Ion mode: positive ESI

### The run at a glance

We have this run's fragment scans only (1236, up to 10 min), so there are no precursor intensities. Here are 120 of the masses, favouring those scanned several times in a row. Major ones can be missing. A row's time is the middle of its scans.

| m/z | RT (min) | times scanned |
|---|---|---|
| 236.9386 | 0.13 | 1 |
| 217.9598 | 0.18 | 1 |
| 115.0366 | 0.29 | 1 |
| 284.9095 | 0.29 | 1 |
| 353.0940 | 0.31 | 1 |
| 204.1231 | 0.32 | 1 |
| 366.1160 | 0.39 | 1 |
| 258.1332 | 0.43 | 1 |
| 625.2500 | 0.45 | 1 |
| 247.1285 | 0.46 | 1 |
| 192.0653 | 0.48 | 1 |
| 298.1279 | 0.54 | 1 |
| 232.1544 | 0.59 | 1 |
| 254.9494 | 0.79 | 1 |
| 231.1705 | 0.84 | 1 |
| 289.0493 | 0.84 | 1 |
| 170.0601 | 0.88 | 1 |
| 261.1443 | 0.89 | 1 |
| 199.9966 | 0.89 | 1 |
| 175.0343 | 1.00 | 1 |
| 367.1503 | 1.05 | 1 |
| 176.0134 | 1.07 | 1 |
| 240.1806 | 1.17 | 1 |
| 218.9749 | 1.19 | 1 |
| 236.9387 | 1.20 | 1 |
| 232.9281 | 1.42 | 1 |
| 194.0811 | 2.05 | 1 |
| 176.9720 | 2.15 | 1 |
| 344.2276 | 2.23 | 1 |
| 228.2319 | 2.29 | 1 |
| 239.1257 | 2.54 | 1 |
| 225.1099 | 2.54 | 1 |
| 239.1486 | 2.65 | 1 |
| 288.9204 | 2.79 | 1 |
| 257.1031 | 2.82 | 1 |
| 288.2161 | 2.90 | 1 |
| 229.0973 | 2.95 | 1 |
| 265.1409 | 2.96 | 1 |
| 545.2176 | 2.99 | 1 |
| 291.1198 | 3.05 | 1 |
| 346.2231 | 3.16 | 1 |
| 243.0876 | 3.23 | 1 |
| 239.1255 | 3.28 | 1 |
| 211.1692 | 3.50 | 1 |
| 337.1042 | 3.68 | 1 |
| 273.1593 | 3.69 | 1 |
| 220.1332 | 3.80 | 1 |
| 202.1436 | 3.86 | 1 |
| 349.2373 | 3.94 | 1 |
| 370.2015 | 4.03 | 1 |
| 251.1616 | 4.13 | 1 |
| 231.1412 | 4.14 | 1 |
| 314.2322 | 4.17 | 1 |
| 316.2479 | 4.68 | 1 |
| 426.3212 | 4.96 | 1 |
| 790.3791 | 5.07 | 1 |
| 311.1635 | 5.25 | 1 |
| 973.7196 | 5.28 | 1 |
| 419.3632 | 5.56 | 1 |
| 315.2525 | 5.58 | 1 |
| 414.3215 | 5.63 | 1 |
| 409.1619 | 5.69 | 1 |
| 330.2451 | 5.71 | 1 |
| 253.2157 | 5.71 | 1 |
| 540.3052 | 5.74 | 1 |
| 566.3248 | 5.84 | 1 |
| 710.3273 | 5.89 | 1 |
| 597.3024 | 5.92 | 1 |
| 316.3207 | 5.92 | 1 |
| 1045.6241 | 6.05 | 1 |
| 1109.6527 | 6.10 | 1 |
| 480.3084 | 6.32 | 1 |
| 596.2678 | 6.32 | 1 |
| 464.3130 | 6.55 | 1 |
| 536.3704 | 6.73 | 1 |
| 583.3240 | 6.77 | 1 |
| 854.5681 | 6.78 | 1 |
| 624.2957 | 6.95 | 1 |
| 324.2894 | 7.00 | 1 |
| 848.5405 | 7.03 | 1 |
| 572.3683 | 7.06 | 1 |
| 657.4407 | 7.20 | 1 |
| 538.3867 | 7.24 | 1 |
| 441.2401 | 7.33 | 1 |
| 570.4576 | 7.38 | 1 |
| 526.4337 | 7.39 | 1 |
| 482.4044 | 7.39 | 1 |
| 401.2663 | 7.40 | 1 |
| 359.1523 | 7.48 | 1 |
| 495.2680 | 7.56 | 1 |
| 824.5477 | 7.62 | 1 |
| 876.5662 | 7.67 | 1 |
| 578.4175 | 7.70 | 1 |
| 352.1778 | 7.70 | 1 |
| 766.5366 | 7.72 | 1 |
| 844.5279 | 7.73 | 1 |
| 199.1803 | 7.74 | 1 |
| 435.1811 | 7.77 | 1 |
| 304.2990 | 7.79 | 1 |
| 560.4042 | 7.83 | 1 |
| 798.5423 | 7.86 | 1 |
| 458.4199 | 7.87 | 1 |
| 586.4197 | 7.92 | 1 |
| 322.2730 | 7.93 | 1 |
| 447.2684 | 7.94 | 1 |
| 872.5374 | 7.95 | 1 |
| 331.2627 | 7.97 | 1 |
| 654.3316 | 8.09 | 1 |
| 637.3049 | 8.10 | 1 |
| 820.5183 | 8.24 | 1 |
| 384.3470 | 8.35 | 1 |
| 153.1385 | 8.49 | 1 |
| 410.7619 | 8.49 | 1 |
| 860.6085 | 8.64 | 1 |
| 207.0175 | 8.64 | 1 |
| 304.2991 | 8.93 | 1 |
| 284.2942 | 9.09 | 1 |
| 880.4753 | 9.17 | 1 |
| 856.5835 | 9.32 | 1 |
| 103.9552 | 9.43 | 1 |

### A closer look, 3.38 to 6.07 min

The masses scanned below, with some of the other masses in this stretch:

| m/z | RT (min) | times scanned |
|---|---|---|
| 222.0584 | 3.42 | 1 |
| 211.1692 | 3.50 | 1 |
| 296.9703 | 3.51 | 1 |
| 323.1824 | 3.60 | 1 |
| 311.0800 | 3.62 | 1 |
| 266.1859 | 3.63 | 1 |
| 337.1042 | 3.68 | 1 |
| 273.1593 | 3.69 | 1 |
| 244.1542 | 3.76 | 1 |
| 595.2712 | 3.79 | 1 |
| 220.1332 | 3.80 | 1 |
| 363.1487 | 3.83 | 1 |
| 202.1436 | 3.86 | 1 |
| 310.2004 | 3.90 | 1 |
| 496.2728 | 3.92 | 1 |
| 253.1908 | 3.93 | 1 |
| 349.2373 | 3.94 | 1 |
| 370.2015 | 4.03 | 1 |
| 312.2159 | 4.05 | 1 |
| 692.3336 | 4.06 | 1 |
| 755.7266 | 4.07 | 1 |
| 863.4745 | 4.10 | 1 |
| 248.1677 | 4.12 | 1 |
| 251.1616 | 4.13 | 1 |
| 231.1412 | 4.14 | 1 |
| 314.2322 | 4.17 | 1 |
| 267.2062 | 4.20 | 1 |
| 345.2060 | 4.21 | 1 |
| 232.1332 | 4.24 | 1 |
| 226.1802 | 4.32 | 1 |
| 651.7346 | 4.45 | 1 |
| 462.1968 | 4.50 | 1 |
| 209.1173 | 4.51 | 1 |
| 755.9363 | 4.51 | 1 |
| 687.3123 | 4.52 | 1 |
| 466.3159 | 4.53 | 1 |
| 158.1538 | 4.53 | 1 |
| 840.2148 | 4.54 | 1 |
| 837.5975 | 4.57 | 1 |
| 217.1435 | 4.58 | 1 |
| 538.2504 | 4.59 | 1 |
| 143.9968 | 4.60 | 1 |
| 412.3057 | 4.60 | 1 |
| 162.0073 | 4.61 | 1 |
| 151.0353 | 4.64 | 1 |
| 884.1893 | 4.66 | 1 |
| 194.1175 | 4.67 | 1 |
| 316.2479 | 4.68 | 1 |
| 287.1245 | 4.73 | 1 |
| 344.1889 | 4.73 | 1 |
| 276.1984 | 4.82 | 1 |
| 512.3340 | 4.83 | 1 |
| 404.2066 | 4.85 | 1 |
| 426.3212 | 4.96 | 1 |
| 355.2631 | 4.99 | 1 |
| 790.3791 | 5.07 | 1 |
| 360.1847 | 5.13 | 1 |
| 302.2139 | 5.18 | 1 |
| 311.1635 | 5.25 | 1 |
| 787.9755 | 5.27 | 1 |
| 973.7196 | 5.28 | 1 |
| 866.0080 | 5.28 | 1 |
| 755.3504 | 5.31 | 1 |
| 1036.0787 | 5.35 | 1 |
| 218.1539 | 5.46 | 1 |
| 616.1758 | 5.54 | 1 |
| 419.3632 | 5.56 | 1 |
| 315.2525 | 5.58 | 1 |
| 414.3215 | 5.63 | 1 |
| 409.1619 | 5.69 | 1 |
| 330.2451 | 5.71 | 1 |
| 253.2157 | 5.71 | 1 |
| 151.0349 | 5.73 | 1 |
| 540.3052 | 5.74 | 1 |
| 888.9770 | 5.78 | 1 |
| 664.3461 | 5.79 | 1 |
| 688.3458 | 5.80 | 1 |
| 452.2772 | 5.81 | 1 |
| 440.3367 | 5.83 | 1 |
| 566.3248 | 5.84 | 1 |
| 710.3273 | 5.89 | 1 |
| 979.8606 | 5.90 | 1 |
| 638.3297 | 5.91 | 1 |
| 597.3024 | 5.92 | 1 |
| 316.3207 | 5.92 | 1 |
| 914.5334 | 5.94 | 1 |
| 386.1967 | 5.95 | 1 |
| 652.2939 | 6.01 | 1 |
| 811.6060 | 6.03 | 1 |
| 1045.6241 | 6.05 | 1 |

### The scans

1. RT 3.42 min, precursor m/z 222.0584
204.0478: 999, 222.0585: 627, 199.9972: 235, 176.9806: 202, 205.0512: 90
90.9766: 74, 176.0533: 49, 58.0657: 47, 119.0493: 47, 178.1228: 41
Tentative composition C11H12NO2S+. This spectrum alone may not be enough to confirm it.
Peak assignments: 222.0585: C11H12NO2S+ (precursor) | 204.0478: C11H10NOS+ (loss of H2O) | 176.0533: C10H10NS+ (loss of CH2O2) | 119.0493: C8H7O+ | 58.0657: C3H8N+
Ranked candidates for C11H11NO2S [M+H]+: 4-(1,3-benzothiazol-2-yl)butanoic acid, O=C(O)CCCc1nc2ccccc2s1 (18%) | not listed (82%)

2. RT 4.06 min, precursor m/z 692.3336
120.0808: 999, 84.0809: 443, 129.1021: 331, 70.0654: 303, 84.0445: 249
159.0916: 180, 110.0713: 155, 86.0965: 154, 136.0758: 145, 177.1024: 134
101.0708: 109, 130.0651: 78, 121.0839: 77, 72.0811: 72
Low-mass fragments fit 159.0916 C10H11N2+, 136.0758 C8H10NO+, 130.0651 C9H8N+, 129.1021 C6H13N2O+, 120.0808 C8H10N+, 110.0713 C5H8N3+, 101.0708 C4H9N2O+, 86.0965 C5H12N+, 84.0809 C5H10N+, 84.0445 C4H6NO+, 72.0811 C4H10N+, 70.0654 C4H8N+.

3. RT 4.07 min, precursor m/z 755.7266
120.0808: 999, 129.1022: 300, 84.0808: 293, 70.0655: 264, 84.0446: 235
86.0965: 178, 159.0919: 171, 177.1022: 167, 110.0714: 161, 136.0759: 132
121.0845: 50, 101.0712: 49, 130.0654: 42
Low-mass fragments fit 159.0919 C10H11N2+, 136.0759 C8H10NO+, 129.1022 C6H13N2O+, 120.0808 C8H10N+, 110.0714 C5H8N3+, 86.0965 C5H12N+, 84.0808 C5H10N+, 84.0446 C4H6NO+, 70.0655 C4H8N+.

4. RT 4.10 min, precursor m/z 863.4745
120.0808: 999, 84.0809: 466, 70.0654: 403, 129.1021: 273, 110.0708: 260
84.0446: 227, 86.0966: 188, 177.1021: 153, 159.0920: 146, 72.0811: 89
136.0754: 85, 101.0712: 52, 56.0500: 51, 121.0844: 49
Low-mass fragments fit 159.0920 C10H11N2+, 129.1021 C6H13N2O+, 120.0808 C8H10N+, 110.0708 C5H8N3+, 101.0712 C4H9N2O+, 86.0966 C5H12N+, 84.0809 C5H10N+, 84.0446 C4H6NO+, 72.0811 C4H10N+, 70.0654 C4H8N+, 56.0500 C3H6N+.

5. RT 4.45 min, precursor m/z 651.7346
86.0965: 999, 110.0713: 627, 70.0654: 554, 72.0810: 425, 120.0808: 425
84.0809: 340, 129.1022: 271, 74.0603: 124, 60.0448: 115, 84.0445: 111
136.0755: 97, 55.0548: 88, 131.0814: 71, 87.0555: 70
Low-mass fragments fit 136.0755 C8H10NO+, 131.0814 C5H11N2O2+, 129.1022 C6H13N2O+, 120.0808 C8H10N+, 110.0713 C5H8N3+, 87.0555 C3H7N2O+, 86.0965 C5H12N+, 84.0809 C5H10N+, 84.0445 C4H6NO+, 74.0603 C3H8NO+, 72.0810 C4H10N+, 70.0654 C4H8N+, 60.0448 C2H6NO+, 55.0548 C4H7+.

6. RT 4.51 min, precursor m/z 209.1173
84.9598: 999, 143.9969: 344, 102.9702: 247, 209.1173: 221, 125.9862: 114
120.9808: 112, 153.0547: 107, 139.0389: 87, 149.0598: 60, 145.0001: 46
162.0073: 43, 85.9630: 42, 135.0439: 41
Tentative composition C12H17O3+. Another ion of the same compound would help confirm this. Much of the strong signal is not assigned to this ion.

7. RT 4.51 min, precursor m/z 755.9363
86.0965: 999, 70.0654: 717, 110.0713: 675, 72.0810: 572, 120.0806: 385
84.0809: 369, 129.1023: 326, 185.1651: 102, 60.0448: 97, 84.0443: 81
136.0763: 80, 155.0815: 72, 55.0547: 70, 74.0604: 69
Low-mass fragments fit 155.0815 C7H11N2O2+, 136.0763 C8H10NO+, 129.1023 C6H13N2O+, 120.0806 C8H10N+, 110.0713 C5H8N3+, 86.0965 C5H12N+, 84.0809 C5H10N+, 84.0443 C4H6NO+, 74.0604 C3H8NO+, 72.0810 C4H10N+, 70.0654 C4H8N+, 60.0448 C2H6NO+, 55.0547 C4H7+.

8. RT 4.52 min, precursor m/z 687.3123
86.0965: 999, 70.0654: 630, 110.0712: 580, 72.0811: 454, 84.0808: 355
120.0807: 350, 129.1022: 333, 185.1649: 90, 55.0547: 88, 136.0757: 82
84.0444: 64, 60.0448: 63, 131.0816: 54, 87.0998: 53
Low-mass fragments fit 136.0757 C8H10NO+, 131.0816 C5H11N2O2+, 129.1022 C6H13N2O+, 120.0807 C8H10N+, 110.0712 C5H8N3+, 86.0965 C5H12N+, 84.0808 C5H10N+, 84.0444 C4H6NO+, 72.0811 C4H10N+, 70.0654 C4H8N+, 60.0448 C2H6NO+, 55.0547 C4H7+.

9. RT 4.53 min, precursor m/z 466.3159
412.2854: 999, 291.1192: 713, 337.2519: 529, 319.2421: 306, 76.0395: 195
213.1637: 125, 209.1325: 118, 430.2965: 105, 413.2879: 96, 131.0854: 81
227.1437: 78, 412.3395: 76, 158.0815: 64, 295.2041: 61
Tentatively glycocholic acid, CC(CCC(=O)NCC(=O)O)C1CCC2C3C(O)CC4CC(O)CCC4(C)C3CC(O)C12C (C26H43NO6, [M+H]+). Class: Steroids and steroid derivatives.
Peak assignments: 430.2965: C26H40NO4+ (loss of 2 H2O) | 412.2854: C26H38NO3+ (loss of 3 H2O) | 337.2519: C24H33O+ | 319.2421: C24H31+ | 227.1437: C16H19O+ | 213.1637: C16H21+ | 209.1325: C16H17+ | 158.0815: C7H12NO3+ | 131.0854: C10H11+ | 76.0395: C2H6NO2+
Ranked candidates for C26H43NO6 [M+H]+: glycocholic acid, CC(CCC(=O)NCC(=O)O)C1CCC2C3C(O)CC4CC(O)CCC4(C)C3CC(O)C12C (70%) | CC(CCC(=O)NCC(=O)O)C1CCC2C3(O)CCC4CC(O)CCC4(C)C3CC(O)C12C (6%) | not listed (24%)

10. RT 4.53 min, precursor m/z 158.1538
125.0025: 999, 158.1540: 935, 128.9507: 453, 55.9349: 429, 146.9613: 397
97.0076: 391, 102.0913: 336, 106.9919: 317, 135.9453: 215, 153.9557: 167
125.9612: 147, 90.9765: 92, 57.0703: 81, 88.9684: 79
Ion C9H20NO+, likely [M+H]+ of C9H19NO; structure open. Much of the strong signal is not assigned to this ion.

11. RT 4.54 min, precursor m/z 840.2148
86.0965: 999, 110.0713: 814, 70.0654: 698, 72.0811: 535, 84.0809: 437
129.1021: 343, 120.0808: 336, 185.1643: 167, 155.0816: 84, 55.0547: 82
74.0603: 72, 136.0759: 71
Low-mass fragments fit 155.0816 C7H11N2O2+, 136.0759 C8H10NO+, 129.1021 C6H13N2O+, 120.0808 C8H10N+, 110.0713 C5H8N3+, 86.0965 C5H12N+, 84.0809 C5H10N+, 74.0603 C3H8NO+, 72.0811 C4H10N+, 70.0654 C4H8N+, 55.0547 C4H7+.

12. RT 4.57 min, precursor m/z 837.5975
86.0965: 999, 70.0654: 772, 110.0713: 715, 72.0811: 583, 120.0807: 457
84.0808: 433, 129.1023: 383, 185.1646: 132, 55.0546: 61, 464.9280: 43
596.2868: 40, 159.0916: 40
Tentative composition C48H82N2NaO8+. Another ion of the same compound would help confirm this.
Peak assignments: 185.1646: C10H21N2O+ | 159.0916: C10H11N2+ | 129.1023: C6H13N2O+ | 120.0807: C8H10N+ | 86.0965: C5H12N+ | 84.0808: C5H10N+ | 72.0811: C4H10N+ | 70.0654: C4H8N+ | 55.0546: C4H7+

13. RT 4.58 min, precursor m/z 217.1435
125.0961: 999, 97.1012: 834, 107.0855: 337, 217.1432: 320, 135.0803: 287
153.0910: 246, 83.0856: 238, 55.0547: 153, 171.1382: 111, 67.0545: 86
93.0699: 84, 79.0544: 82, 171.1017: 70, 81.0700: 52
Tentatively azelaic acid monoethyl ester, CCOC(=O)CCCCCCCC(=O)O (C11H20O4, [M+H]+).
Peak assignments: 217.1432: C11H21O4+ (precursor) | 171.1382: C10H19O2+ (loss of CH2O2) | 171.1017: C9H15O3+ (loss of C2H6O) | 153.0910: C9H13O2+ | 135.0803: C9H11O+ | 125.0961: C8H13O+ (loss of C3H8O3) | 107.0855: C8H11+ | 97.1012: C7H13+ | 93.0699: C7H9+ | 83.0856: C6H11+ | 81.0700: C6H9+ | 79.0544: C6H7+ | 67.0545: C5H7+ | 55.0547: C4H7+
Ranked candidates for C11H20O4 [M+H]+: azelaic acid monoethyl ester, CCOC(=O)CCCCCCCC(=O)O (54%) | Undecanedioic acid, O=C(O)CCCCCCCCCC(=O)O (3%) | not listed (43%)

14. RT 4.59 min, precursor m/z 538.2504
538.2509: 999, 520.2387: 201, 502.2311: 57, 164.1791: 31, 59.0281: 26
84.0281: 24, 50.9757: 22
Tentative composition C30H34F2N3O4+. A better scan would help confirm this.
Peak assignments: 538.2509: C30H34F2N3O4+ (precursor) | 520.2387: C30H32F2N3O3+ (loss of H2O) | 502.2311: C30H30F2N3O2+ (loss of 2 H2O)
Ranked candidates for C30H33F2N3O4 [M+H]+: CC(C)(O)c1ccc(CN2CCC(c3ccc4ncc(C5CCC(=O)NC5=O)cc4c3F)C(C)(O)C2)cc1F (7%) | Cc1cccc(C(F)F)c1Oc1ccc(C(C)(C)O)cc1-c1cn(C)c(=O)c2[nH]c(C(=O)NC(C)(C)C)cc12 (4%) | not listed (89%)

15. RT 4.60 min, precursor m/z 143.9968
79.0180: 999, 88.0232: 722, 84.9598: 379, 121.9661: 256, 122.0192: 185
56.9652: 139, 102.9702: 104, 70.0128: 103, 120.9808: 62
Likely inorganic or metal-containing ion. A better scan would help confirm this.

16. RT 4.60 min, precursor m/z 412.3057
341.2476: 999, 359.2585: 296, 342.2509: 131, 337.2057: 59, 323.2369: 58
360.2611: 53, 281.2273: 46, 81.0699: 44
Tentatively Norcholic acid, CC(CC(=O)O)C1CCC2C3C(O)CC4CC(O)CCC4(C)C3CC(O)C12C (C23H38O5, [M+NH4]+). Class: Steroids and steroid derivatives.
Peak assignments: 359.2585: C23H35O3+ (loss of 2 H2O + NH3) | 341.2476: C23H33O2+ | 323.2369: C23H31O+ | 281.2273: C21H29+ | 81.0699: C6H9+
Ranked candidates for C23H38O5 [M+NH4]+: Norcholic acid, CC(CC(=O)O)C1CCC2C3C(O)CC4CC(O)CCC4(C)C3CC(O)C12C (62%) | Noravicholic acid, CC(CC(=O)O)C1C(O)CC2C3C(O)CC4CC(O)CCC4(C)C3CCC21C (8%) | CC(CCC(=O)O)C1CCC2C1C(O)CC1C2C(O)CC2CC(O)CCC21C (5%) | CC12CCC(O)CC1CC(O)C1C2CC(O)C2(C)C(CCCC(=O)O)CCC12 (3%) | CC(CCC(=O)O)C1CCC2C3C(O)CC4CC(O)CCC4C3CC(O)C12C (3%) | not listed (19%)

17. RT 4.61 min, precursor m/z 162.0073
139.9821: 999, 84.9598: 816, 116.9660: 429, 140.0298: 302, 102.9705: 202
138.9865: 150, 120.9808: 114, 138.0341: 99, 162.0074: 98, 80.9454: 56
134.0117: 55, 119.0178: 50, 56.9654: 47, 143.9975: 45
Likely inorganic or metal-containing ion.

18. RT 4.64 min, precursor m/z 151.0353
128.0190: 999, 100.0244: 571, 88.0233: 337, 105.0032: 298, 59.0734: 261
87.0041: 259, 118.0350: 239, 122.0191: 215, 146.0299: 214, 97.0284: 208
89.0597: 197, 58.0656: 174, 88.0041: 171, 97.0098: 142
Probably not a sample metabolite as such: magnesium adduct ion, MgC5H7N2O2+.

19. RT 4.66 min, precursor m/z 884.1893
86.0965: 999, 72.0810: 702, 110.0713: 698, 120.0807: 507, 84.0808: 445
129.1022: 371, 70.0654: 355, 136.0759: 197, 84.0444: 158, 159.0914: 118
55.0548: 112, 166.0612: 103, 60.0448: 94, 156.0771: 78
Low-mass fragments fit 159.0914 C10H11N2+, 156.0771 C6H10N3O2+, 136.0759 C8H10NO+, 129.1022 C6H13N2O+, 120.0807 C8H10N+, 110.0713 C5H8N3+, 86.0965 C5H12N+, 84.0808 C5H10N+, 84.0444 C4H6NO+, 72.0810 C4H10N+, 70.0654 C4H8N+, 60.0448 C2H6NO+, 55.0548 C4H7+.

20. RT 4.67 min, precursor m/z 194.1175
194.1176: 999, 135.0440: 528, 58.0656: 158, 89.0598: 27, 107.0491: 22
Tentatively (4-carboxyphenyl)methyl-trimethylazanium, C[N+](C)(C)Cc1ccc(C(=O)O)cc1 (C11H16NO2, [M]+).
Peak assignments: 194.1176: C11H16NO2+ (precursor) | 135.0440: C8H7O2+ (loss of C3H9N) | 107.0491: C7H7O+ (loss of C4H9NO) | 58.0656: C3H8N+
Ranked candidates for C11H16NO2 [M]+: (4-carboxyphenyl)methyl-trimethylazanium, C[N+](C)(C)Cc1ccc(C(=O)O)cc1 (58%) | (3-carboxyphenyl)methyl-trimethylazanium, C[N+](C)(C)Cc1cccc(C(=O)O)c1 (6%) | not listed (36%)

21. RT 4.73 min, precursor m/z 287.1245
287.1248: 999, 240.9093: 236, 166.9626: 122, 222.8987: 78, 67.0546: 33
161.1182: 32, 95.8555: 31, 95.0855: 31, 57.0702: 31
Low-mass fragments fit 95.0855 C7H11+, 67.0546 C5H7+, 57.0702 C4H9+.

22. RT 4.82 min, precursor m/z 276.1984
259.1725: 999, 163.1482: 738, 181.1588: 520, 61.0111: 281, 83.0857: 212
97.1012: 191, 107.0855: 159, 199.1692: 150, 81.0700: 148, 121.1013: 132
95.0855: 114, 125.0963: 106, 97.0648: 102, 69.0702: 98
Precursor loses NH3 to 259.1725. Tentative formulas, best first: C14H30NO2S+, score 0.69. If right, neutral C14H29NO2S, [M+H]+. Under C14H30NO2S+: peaks explained: 259.1725 C14H27O2S+, 199.1692 C12H23O2+, 181.1588 C12H21O+, 163.1482 C12H19+, 125.0963 C8H13O+, 121.1013 C9H13+, 107.0855 C8H11+, 97.1012 C7H13+, 97.0648 C6H9O+, 95.0855 C7H11+, 83.0857 C6H11+, 81.0700 C6H9+, 69.0702 C5H9+, 61.0111 C2H5S+.

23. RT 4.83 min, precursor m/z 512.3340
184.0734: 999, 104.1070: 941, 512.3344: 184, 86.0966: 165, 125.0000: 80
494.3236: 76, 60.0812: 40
Tentatively the lipid LPC 16:0;O (C24H50NO8P, [M+H]+).
Peak assignments: 512.3344: C24H51NO8P+ (precursor) | 494.3236: C24H49NO7P+ (loss of H2O) | 184.0734: C5H15NO4P+ | 125.0000: C2H6O4P+ | 104.1070: C5H14NO+ | 86.0966: C5H12N+ | 60.0812: C3H10N+

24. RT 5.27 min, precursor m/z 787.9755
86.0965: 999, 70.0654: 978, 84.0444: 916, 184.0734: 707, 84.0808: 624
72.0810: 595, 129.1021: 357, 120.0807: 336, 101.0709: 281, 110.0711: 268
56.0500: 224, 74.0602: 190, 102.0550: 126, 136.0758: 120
Low-mass fragments fit 136.0758 C8H10NO+, 129.1021 C6H13N2O+, 120.0807 C8H10N+, 110.0711 C5H8N3+, 102.0550 C4H8NO2+, 101.0709 C4H9N2O+, 86.0965 C5H12N+, 84.0808 C5H10N+, 84.0444 C4H6NO+, 74.0602 C3H8NO+, 72.0810 C4H10N+, 70.0654 C4H8N+, 56.0500 C3H6N+.

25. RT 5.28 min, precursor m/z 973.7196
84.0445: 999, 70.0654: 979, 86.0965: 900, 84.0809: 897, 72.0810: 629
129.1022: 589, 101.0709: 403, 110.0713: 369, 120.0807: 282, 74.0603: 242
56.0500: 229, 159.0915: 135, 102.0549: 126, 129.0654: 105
Low-mass fragments fit 159.0915 C10H11N2+, 129.1022 C6H13N2O+, 129.0654 C5H9N2O2+, 120.0807 C8H10N+, 110.0713 C5H8N3+, 102.0549 C4H8NO2+, 101.0709 C4H9N2O+, 86.0965 C5H12N+, 84.0809 C5H10N+, 84.0445 C4H6NO+, 74.0603 C3H8NO+, 72.0810 C4H10N+, 70.0654 C4H8N+, 56.0500 C3H6N+.

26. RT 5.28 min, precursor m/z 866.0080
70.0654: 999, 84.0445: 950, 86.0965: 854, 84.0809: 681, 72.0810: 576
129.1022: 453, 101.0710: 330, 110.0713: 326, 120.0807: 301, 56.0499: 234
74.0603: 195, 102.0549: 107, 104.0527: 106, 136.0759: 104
Low-mass fragments fit 136.0759 C8H10NO+, 129.1022 C6H13N2O+, 120.0807 C8H10N+, 110.0713 C5H8N3+, 102.0549 C4H8NO2+, 101.0710 C4H9N2O+, 86.0965 C5H12N+, 84.0809 C5H10N+, 84.0445 C4H6NO+, 74.0603 C3H8NO+, 72.0810 C4H10N+, 70.0654 C4H8N+, 56.0499 C3H6N+.

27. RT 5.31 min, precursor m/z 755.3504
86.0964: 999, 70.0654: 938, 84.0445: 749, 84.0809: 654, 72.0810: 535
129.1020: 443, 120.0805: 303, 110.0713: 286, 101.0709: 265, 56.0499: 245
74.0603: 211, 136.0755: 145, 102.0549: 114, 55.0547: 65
Low-mass fragments fit 136.0755 C8H10NO+, 129.1020 C6H13N2O+, 120.0805 C8H10N+, 110.0713 C5H8N3+, 102.0549 C4H8NO2+, 101.0709 C4H9N2O+, 86.0964 C5H12N+, 84.0809 C5H10N+, 84.0445 C4H6NO+, 74.0603 C3H8NO+, 72.0810 C4H10N+, 70.0654 C4H8N+, 56.0499 C3H6N+, 55.0547 C4H7+.

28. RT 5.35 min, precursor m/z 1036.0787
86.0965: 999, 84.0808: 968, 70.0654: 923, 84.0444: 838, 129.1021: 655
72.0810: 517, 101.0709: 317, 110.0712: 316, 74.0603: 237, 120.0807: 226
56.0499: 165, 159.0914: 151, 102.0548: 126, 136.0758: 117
Low-mass fragments fit 159.0914 C10H11N2+, 136.0758 C8H10NO+, 129.1021 C6H13N2O+, 120.0807 C8H10N+, 110.0712 C5H8N3+, 102.0548 C4H8NO2+, 101.0709 C4H9N2O+, 86.0965 C5H12N+, 84.0808 C5H10N+, 84.0444 C4H6NO+, 74.0603 C3H8NO+, 72.0810 C4H10N+, 70.0654 C4H8N+, 56.0499 C3H6N+.

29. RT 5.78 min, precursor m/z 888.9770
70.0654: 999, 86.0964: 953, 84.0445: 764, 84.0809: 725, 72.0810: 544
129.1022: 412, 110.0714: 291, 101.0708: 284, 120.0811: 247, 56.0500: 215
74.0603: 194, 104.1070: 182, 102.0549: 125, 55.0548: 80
Low-mass fragments fit 129.1022 C6H13N2O+, 120.0811 C8H10N+, 110.0714 C5H8N3+, 104.1070 C5H14NO+, 102.0549 C4H8NO2+, 101.0708 C4H9N2O+, 86.0964 C5H12N+, 84.0809 C5H10N+, 84.0445 C4H6NO+, 74.0603 C3H8NO+, 72.0810 C4H10N+, 70.0654 C4H8N+, 56.0500 C3H6N+, 55.0548 C4H7+.

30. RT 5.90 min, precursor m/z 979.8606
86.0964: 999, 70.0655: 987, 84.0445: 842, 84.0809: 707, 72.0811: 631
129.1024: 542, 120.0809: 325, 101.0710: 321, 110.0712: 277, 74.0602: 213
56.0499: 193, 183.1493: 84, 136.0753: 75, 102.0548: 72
Low-mass fragments fit 129.1024 C6H13N2O+, 120.0809 C8H10N+, 110.0712 C5H8N3+, 102.0548 C4H8NO2+, 101.0710 C4H9N2O+, 86.0964 C5H12N+, 84.0809 C5H10N+, 84.0445 C4H6NO+, 74.0602 C3H8NO+, 72.0811 C4H10N+, 70.0655 C4H8N+, 56.0499 C3H6N+.

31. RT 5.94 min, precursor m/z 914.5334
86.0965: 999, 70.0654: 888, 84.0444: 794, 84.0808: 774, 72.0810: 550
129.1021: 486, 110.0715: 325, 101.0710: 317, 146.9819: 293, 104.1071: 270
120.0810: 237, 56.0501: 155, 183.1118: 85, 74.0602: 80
Low-mass fragments fit 129.1021 C6H13N2O+, 120.0810 C8H10N+, 110.0715 C5H8N3+, 104.1071 C5H14NO+, 101.0710 C4H9N2O+, 86.0965 C5H12N+, 84.0808 C5H10N+, 84.0444 C4H6NO+, 74.0602 C3H8NO+, 72.0810 C4H10N+, 70.0654 C4H8N+, 56.0501 C3H6N+.

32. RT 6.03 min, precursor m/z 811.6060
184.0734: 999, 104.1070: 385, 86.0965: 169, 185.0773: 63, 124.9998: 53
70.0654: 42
Low-mass fragments fit 104.1070 C5H14NO+, 86.0965 C5H12N+.

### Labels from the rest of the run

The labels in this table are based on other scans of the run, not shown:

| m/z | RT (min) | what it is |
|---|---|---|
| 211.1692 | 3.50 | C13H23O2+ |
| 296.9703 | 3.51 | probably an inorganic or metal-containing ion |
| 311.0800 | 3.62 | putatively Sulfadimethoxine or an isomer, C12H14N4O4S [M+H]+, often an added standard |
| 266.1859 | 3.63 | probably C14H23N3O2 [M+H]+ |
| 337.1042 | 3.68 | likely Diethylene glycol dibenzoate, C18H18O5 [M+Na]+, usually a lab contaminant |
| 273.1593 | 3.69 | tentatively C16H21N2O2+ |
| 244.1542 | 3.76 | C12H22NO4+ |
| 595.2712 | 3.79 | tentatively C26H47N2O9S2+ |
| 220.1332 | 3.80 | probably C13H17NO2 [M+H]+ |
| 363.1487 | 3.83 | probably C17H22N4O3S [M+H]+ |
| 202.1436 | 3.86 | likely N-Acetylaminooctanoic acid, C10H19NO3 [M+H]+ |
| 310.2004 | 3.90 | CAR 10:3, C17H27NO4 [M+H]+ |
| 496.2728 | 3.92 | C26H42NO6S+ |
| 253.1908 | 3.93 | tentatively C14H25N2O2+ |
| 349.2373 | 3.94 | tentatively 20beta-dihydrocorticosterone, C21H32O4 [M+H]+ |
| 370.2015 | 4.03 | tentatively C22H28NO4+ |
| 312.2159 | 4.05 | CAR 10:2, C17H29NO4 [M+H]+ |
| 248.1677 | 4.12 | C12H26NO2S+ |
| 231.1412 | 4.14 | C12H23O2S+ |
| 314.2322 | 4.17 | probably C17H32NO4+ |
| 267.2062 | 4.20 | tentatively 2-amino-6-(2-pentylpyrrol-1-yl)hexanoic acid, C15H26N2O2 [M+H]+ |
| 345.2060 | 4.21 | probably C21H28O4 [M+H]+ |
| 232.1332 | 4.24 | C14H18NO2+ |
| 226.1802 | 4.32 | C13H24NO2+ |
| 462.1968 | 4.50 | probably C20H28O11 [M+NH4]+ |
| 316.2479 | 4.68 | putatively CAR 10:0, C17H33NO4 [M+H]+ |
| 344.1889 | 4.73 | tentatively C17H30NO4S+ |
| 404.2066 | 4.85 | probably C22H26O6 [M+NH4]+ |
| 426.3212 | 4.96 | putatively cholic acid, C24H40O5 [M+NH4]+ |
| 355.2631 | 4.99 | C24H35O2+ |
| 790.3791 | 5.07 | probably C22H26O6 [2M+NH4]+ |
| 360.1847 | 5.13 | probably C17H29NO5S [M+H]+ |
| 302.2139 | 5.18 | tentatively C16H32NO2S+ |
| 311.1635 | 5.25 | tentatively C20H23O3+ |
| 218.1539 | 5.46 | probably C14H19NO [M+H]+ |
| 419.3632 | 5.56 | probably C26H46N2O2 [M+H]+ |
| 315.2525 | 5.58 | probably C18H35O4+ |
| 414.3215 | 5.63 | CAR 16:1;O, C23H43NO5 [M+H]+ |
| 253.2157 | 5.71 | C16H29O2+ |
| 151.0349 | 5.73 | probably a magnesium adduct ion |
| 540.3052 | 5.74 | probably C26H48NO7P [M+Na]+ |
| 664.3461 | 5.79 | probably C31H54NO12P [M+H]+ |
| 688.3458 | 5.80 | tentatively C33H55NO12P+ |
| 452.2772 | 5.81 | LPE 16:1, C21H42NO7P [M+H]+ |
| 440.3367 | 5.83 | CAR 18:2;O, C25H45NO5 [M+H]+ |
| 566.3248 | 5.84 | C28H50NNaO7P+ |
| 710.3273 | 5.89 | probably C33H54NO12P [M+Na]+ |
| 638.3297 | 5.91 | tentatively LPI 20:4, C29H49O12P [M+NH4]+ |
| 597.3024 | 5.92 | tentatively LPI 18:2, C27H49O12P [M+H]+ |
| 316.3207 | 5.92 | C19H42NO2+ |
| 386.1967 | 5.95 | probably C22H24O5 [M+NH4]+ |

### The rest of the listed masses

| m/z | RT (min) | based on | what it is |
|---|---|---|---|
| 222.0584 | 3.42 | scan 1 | tentatively C11H12NO2S+ |
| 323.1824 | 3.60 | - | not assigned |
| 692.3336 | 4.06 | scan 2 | not assigned |
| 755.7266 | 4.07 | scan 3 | not assigned |
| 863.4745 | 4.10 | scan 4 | not assigned |
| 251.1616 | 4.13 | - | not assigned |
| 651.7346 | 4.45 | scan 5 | not assigned |
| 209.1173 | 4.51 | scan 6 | tentatively C12H17O3+ (the spectrum may be mixed) |
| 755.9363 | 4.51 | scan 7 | not assigned |
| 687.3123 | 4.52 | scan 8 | not assigned |
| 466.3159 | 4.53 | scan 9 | tentatively glycocholic acid, C26H43NO6 [M+H]+ |
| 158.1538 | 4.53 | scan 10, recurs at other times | probably C9H19NO [M+H]+ (the spectrum may be mixed) (perhaps background, or a peak's tail) |
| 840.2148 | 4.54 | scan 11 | not assigned |
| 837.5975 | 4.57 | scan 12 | tentatively C48H82N2NaO8+ |
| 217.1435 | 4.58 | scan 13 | tentatively azelaic acid monoethyl ester, C11H20O4 [M+H]+ |
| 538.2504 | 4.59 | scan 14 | tentatively C30H34F2N3O4+ |
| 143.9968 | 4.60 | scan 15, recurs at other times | probably an inorganic or metal-containing ion (perhaps background, or a peak's tail) |
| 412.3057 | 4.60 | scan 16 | tentatively Norcholic acid, C23H38O5 [M+NH4]+ |
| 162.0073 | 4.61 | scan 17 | probably an inorganic or metal-containing ion |
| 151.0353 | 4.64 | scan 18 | probably a magnesium adduct ion |
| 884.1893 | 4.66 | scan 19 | not assigned |
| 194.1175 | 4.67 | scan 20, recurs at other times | tentatively (4-carboxyphenyl)methyl-trimethylazanium, C11H16NO2 [M]+, usually a lab contaminant (perhaps background, or a peak's tail) |
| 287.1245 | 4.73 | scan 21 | not assigned |
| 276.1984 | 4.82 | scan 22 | not assigned |
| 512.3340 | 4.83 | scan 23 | tentatively LPC 16:0;O, C24H50NO8P [M+H]+ |
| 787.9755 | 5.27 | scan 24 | not assigned |
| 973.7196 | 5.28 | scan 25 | not assigned |
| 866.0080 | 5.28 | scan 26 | not assigned |
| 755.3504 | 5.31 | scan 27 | not assigned |
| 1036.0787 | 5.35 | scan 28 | not assigned |
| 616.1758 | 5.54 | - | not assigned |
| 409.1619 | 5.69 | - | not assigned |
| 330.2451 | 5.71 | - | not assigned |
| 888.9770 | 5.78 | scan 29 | not assigned |
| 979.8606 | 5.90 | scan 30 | not assigned |
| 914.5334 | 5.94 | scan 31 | not assigned |
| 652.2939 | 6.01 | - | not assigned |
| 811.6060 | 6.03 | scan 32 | not assigned |
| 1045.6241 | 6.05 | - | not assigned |